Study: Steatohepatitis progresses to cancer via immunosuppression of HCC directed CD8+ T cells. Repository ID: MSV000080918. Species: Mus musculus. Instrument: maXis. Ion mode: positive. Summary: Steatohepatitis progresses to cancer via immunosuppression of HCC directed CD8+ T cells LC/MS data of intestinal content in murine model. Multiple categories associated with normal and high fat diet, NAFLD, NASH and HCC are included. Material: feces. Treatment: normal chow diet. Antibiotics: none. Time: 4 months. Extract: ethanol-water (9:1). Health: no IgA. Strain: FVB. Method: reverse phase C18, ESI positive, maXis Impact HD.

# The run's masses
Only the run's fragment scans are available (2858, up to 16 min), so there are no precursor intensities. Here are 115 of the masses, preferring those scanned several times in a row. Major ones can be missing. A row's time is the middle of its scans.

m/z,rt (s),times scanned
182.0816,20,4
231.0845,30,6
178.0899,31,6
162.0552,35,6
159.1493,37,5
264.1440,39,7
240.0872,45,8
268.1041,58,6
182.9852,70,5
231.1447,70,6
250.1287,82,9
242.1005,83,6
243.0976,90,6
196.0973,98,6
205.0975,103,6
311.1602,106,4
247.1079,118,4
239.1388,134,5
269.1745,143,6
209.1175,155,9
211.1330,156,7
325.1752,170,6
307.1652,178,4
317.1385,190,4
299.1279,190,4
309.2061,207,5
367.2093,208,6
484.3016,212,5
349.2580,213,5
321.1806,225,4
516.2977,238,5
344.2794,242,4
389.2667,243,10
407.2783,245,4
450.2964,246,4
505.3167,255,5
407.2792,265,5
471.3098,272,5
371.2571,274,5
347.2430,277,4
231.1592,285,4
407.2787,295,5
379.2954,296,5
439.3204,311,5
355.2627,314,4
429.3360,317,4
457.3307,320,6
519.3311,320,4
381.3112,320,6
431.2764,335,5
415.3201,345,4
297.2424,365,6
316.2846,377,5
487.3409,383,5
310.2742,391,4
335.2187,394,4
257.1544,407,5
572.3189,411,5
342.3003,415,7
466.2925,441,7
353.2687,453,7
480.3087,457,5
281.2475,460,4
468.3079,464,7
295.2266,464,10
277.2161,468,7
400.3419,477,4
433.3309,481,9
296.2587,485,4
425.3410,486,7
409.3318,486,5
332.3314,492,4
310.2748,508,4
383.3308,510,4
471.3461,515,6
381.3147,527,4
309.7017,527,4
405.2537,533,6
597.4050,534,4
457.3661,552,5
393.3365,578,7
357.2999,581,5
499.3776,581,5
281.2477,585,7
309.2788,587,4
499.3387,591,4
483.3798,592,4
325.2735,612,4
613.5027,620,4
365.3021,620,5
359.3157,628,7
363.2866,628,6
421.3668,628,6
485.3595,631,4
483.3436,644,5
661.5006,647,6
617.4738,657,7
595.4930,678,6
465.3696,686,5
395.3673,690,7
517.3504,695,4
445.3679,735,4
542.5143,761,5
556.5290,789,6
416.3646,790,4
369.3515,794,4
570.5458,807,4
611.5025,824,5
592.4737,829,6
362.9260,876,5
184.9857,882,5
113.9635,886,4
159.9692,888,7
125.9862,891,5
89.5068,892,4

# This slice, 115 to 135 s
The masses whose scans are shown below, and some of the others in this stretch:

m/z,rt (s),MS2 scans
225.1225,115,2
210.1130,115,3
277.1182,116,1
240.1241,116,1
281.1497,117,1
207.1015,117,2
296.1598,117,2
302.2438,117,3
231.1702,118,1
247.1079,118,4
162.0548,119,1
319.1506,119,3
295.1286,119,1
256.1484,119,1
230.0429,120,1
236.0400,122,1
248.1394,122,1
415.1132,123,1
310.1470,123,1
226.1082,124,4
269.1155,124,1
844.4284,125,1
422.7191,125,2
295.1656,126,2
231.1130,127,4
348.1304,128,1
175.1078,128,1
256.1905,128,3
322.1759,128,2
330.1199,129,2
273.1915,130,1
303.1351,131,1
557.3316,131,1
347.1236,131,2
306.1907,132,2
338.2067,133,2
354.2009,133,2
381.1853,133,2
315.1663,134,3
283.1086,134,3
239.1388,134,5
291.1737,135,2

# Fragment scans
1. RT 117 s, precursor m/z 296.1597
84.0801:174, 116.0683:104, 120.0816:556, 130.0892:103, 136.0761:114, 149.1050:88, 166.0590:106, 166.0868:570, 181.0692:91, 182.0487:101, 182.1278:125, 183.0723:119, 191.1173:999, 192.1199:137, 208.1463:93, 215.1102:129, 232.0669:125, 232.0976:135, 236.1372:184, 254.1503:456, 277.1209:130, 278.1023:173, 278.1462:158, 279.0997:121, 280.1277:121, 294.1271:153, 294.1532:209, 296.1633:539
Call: Neutral losses: C2H2O to 254.1503. Low-mass fragments fit 166.0868 C9H12NO2+, 136.0761 C8H10NO+, 84.0801 C5H10N+. Commonly read as 84.0801 (lysine or pipecolate immonium), though other structures fit. No formula scored well. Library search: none.

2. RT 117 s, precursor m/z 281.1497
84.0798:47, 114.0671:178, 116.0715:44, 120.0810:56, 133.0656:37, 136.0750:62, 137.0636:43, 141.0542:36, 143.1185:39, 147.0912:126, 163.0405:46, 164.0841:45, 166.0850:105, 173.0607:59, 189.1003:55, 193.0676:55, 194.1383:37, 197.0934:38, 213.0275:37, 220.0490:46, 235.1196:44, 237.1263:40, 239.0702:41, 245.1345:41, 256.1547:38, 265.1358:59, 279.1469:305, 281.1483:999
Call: Ion formula C14H21N2O4+; adduct and structure open. This scan alone may not settle the call.

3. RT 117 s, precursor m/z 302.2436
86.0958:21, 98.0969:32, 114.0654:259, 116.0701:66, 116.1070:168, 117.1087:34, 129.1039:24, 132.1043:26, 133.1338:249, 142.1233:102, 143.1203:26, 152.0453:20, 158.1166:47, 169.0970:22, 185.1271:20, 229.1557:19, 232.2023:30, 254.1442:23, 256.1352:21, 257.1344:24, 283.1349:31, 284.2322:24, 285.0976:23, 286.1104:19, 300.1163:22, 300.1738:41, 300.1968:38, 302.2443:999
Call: Low-mass fragments fit 142.1233 C8H16NO+, 133.1338 C6H17N2O+, 116.1070 C6H14NO+, 116.0701 C5H10NO2+, 98.0969 C6H12N+, 86.0958 C5H12N+. No formula scored well. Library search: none.

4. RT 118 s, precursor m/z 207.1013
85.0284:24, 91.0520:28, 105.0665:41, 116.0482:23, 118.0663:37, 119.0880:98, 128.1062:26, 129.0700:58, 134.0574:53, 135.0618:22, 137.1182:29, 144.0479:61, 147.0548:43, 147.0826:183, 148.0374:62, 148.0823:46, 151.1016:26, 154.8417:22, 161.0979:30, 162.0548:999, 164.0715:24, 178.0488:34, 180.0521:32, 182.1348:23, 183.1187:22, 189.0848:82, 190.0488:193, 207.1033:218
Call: Ion formula probably C12H15O3+. This scan alone may not settle the call. Much of the strong signal is not assigned to this ion.

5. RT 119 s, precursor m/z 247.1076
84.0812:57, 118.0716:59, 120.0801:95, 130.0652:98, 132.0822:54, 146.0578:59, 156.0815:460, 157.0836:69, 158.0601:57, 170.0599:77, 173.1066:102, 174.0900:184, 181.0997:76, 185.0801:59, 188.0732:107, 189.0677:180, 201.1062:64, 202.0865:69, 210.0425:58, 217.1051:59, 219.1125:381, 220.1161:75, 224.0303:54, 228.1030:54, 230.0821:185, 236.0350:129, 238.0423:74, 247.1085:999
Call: Ion formula C13H15N2O3+; adduct and structure open.

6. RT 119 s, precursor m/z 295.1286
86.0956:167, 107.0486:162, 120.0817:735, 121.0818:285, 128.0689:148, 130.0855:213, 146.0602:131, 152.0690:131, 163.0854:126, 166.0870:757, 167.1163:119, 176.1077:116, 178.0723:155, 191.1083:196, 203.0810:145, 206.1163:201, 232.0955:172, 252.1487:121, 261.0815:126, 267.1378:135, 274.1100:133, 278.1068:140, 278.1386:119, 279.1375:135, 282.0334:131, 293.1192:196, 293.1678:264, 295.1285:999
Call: Ion C14H19N2O5+, likely [M+H]+ of C14H18N2O5; structure open.

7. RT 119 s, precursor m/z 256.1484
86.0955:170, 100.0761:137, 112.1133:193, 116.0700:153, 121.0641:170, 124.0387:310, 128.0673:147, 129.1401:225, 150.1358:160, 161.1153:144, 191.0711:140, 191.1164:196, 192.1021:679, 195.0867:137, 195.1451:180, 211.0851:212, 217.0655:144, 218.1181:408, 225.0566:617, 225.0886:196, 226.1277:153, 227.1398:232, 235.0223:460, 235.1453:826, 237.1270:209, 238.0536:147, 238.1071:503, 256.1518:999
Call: Low-mass fragments fit 100.0761 C5H10NO+. No formula scored well. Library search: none.

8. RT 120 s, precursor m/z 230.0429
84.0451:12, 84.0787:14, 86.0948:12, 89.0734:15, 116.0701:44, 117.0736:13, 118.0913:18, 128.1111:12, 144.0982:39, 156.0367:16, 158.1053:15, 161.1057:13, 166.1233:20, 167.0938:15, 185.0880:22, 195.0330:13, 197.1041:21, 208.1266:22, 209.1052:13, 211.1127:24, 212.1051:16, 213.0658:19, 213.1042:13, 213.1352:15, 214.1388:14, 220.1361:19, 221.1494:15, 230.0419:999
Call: Ion formula probably C10H9NNaO4+. Another ion of the same compound would help confirm this.

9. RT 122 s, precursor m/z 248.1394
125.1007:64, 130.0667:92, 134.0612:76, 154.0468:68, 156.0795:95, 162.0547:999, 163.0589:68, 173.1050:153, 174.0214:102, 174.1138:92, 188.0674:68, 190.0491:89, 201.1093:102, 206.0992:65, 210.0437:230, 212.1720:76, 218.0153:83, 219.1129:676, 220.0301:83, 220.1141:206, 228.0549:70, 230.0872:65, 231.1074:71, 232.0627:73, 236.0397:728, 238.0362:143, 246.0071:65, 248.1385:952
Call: Ion C13H18N3O2+, likely [M+H]+ of C13H17N3O2; structure open.
Peak formulas, by exact mass: 162.0547 = C9H8NO2+ (loss of C4H10N2); 219.1129 = C12H15N2O2+ (loss of CH3N); 248.1385 = C13H18N3O2+ precursor

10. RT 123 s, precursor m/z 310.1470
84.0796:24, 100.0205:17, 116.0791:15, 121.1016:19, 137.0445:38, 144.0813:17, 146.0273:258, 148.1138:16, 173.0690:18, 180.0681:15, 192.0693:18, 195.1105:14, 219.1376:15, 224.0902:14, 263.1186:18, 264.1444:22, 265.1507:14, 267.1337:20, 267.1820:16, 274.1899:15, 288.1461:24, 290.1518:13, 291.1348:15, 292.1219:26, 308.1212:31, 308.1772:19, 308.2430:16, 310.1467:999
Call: Ion formula probably C16H24NO3S+.
Peak formulas, by exact mass: 121.1016 = C9H13+; 144.0813 = C10H10N+; 146.0273 = C5H8NO2S+; 180.0681 = C6H14NO3S+; 192.0693 = C7H14NO3S+; 219.1376 = C14H19O2+ (loss of C2H5NOS); 310.1467 = C16H24NO3S+ precursor

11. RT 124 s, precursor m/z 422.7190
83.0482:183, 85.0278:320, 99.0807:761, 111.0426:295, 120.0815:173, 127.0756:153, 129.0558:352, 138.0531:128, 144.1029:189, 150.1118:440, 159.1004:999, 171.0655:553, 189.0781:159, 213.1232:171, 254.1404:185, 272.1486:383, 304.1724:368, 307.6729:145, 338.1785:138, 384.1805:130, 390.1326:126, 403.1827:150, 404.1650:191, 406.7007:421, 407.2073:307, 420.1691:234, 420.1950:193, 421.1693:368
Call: Low-mass fragments fit 150.1118 C6H16NO3+, 127.0756 C7H11O2+, 99.0807 C6H11O+, 85.0278 C4H5O2+. No formula scored well. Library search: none.

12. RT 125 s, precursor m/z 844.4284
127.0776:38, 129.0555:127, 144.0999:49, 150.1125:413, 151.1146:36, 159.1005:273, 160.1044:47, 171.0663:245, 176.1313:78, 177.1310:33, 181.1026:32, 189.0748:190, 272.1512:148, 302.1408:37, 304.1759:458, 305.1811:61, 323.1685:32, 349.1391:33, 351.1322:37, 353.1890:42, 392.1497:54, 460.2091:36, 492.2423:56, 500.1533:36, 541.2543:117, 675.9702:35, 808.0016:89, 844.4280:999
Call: Low-mass fragments fit 171.0663 C9H7N4+, 150.1125 C6H16NO3+. No formula scored well. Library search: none.

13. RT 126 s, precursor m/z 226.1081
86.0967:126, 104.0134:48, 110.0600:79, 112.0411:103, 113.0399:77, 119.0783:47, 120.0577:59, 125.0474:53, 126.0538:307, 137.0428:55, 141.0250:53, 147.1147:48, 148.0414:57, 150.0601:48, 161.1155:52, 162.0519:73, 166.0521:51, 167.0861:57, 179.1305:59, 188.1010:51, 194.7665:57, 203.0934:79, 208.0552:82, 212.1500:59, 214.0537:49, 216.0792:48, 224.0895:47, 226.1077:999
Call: Ion formula probably C11H16NO4+. This scan alone may not settle the call.

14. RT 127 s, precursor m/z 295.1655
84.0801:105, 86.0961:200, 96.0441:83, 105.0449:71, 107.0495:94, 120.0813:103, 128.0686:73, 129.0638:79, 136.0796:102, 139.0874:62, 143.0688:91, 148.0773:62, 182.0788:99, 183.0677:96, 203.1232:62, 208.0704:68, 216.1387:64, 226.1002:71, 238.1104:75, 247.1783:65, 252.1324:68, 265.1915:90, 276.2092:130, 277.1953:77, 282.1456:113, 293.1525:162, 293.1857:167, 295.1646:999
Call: Ion formula C15H23N2O4+; adduct and structure open. This scan alone may not settle the call.

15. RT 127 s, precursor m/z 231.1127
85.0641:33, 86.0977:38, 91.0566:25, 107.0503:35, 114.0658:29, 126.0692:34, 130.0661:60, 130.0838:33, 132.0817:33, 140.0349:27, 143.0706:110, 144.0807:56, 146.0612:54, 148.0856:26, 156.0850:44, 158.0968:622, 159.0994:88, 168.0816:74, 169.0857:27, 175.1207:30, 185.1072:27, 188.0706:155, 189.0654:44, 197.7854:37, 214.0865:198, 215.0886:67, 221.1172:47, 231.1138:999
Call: Appears at about the same time as scan 9, and the two masses fit one molecule, C13H17N3O2, as [M+H]+ there and [M+H-NH3]+ here. Going by this scan only: [M+H]+ of C13H14N2O2; best candidate, uncertain: Tetrahydroharman-3-carboxylic acid, CC1NC(C(=O)O)Cc2c1[nH]c1ccccc21. This scan alone may not settle the call.
Candidates for C13H14N2O2 [M+H]+, with the chance of each: Tetrahydroharman-3-carboxylic acid, CC1NC(C(=O)O)Cc2c1[nH]c1ccccc21, p=0.70; none of these, p=0.30
Peak formulas, by exact mass: 85.0641 = C5H9O+; 130.0661 = C9H8N+; 132.0817 = C9H10N+ (loss of C4H5NO2); 144.0807 = C10H10N+ (loss of C3H5NO2); 158.0968 = C11H12N+ (loss of C2H3NO2); 168.0816 = C12H10N+ (loss of CH5NO2); 185.1072 = C12H13N2+ (loss of CH2O2); 188.0706 = C11H10NO2+ (loss of C2H5N); 189.0654 = C10H9N2O2+ (loss of C3H6); 214.0865 = C13H12NO2+ (loss of NH3); 231.1138 = C13H15N2O2+ precursor

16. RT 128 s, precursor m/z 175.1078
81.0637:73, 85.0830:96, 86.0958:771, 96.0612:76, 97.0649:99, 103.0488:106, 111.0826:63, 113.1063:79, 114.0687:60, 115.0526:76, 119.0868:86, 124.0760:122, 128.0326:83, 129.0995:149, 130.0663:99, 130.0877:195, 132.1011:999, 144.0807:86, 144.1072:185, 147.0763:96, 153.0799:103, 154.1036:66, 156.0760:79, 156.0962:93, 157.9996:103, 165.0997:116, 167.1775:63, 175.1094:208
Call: Ion C7H15N2O3+, likely [M+H]+ of C7H14N2O3; structure open.
Peak formulas, by exact mass: 86.0958 = C5H12N+ (loss of C2H3NO3); 97.0649 = C6H9O+ (loss of CH6N2O2); 113.1063 = C6H13N2+ (loss of CH2O3); 132.1011 = C6H14NO2+ (loss of HNCO); 147.0763 = C5H11N2O3+ (loss of C2H4); 175.1094 = C7H15N2O3+ precursor

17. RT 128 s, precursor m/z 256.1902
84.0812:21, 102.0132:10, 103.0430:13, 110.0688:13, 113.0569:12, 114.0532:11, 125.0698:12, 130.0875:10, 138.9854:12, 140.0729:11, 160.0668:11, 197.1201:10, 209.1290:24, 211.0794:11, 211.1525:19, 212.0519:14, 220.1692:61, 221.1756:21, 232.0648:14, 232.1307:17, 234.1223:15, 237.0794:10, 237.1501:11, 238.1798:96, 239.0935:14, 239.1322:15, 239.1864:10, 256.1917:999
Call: Ion formula probably C14H26NO3+.

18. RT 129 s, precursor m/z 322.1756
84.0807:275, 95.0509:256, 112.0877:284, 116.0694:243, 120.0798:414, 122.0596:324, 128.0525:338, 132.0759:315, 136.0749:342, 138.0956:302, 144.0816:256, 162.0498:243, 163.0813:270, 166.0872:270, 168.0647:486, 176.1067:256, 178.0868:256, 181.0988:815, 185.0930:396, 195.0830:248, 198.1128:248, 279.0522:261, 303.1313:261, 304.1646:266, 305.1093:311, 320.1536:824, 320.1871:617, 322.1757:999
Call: Ion formula probably C16H24N3O4+. This scan alone may not settle the call.

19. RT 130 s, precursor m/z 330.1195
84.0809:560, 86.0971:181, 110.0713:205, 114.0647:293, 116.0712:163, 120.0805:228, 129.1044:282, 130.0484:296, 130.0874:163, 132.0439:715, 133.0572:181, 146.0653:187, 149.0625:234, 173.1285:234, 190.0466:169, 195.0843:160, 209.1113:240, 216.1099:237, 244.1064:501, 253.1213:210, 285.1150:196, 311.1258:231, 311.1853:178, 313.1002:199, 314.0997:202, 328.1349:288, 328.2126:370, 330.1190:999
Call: Low-mass fragments fit 173.1285 C8H17N2O2+, 120.0805 C8H10N+, 116.0712 C5H10NO2+, 110.0713 C5H8N3+, 86.0971 C5H12N+, 84.0809 C5H10N+. Commonly read as 120.0805 (phenylalanine immonium), 110.0713 (histidine immonium), 86.0971 (leucine or isoleucine immonium), though other structures fit. No formula scored well. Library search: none.

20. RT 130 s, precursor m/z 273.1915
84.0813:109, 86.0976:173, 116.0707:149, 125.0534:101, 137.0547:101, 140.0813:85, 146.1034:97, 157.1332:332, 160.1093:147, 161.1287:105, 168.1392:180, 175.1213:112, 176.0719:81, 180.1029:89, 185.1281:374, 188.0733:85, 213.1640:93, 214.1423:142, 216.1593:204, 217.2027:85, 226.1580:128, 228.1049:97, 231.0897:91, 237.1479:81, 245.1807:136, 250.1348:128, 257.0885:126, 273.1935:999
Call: Ion C12H25N4O3+, likely [M+H]+ of C12H24N4O3; structure open. Likely class: Carboxylic acids and derivatives. This scan alone may not settle the call.
Candidates for C12H24N4O3 [M+H]+, with the chance of each: CCC(C)C(NC(=O)CCCCNC(=N)N)C(=O)O (in silico), p=0.10; CC(C)CC(NC(=O)CCCCNC(=N)N)C(=O)O (in silico), p=0.06; none of these, p=0.84
Peak formulas, by exact mass: 84.0813 = C5H10N+; 116.0707 = C5H10NO2+; 140.0813 = C6H10N3O+; 157.1332 = C8H17N2O+; 161.1287 = C7H17N2O2+; 168.1392 = C10H18NO+; 180.1029 = C10H14NO2+; 185.1281 = C9H17N2O2+ (loss of C3H8N2O); 216.1593 = C11H22NO3+ (loss of CH3N3); 217.2027 = C10H25N4O+ (loss of C2O2); 237.1479 = C12H19N3O2+•; 273.1935 = C12H25N4O3+ precursor

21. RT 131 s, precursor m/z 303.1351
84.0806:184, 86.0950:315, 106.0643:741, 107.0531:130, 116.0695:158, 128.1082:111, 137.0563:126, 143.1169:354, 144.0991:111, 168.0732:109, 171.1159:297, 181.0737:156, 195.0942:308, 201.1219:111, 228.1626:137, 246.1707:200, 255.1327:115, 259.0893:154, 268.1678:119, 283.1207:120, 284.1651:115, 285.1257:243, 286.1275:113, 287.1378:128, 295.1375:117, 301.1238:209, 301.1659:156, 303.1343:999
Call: Neutral losses: H2O to 285.1257, CH4S to 255.1327. Low-mass fragments fit 84.0806 C5H10N+. Commonly read as 84.0806 (lysine or pipecolate immonium), though other structures fit. No formula scored well. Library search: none.

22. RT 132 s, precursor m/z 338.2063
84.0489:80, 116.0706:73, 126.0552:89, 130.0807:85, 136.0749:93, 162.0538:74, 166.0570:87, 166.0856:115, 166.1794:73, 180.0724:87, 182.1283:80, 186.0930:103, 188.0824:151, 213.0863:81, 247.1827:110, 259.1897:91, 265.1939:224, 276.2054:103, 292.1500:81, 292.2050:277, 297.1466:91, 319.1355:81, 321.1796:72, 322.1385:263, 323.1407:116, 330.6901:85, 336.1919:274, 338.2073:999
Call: Neutral losses: NH3 to 321.1796. Low-mass fragments fit 126.0552 C6H8NO2+, 116.0706 C5H10NO2+. No formula scored well. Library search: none.

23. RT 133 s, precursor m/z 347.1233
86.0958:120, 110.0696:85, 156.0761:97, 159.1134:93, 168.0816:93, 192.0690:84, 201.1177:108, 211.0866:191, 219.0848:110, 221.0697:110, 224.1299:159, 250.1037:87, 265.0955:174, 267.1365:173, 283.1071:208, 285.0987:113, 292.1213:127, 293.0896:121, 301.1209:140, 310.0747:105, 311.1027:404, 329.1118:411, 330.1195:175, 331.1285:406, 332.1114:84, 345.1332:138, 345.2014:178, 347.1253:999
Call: Ion formula C17H19N2O6+; adduct and structure open.

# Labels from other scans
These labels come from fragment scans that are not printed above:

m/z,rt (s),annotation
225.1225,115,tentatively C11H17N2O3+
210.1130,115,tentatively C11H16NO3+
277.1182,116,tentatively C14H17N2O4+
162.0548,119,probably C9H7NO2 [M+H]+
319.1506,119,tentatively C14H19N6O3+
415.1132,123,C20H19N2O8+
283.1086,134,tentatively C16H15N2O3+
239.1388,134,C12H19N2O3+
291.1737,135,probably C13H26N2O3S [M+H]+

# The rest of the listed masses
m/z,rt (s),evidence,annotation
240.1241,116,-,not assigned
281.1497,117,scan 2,probably C14H21N2O4+
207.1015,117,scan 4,tentatively C12H15O3+ (the spectrum may be mixed)
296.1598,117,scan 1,not assigned
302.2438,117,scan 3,not assigned
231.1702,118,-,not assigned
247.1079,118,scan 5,probably C13H15N2O3+
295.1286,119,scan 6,probably C14H18N2O5 [M+H]+
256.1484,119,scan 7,not assigned
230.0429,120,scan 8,tentatively C10H9NNaO4+
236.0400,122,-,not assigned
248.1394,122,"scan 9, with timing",probably [M+NH4]+ of the molecule that gives 231.1130 (tentatively Tetrahydroharman-3-carboxylic acid)
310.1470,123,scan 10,tentatively C16H24NO3S+
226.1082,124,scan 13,tentatively C11H16NO4+
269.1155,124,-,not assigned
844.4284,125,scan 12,not assigned
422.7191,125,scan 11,not assigned
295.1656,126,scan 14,probably C15H23N2O4+
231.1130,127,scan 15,"tentatively Tetrahydroharman-3-carboxylic acid, C13H14N2O2 [M+H]+"
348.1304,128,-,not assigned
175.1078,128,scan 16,probably C7H14N2O3 [M+H]+
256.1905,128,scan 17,tentatively C14H26NO3+
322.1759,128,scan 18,tentatively C16H24N3O4+
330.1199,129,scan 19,not assigned
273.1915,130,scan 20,probably C12H24N4O3 [M+H]+
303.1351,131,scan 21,not assigned
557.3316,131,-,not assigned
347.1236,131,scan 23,probably C17H19N2O6+
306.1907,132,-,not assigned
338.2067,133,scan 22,not assigned
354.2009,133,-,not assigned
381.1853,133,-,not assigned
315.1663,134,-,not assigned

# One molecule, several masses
- At 127 s, 2 masses probably come from one molecule, tentatively Tetrahydroharman-3-carboxylic acid (C13H14N2O2): 231.1130 [M+H]+ and 248.1394 [M+NH4]+.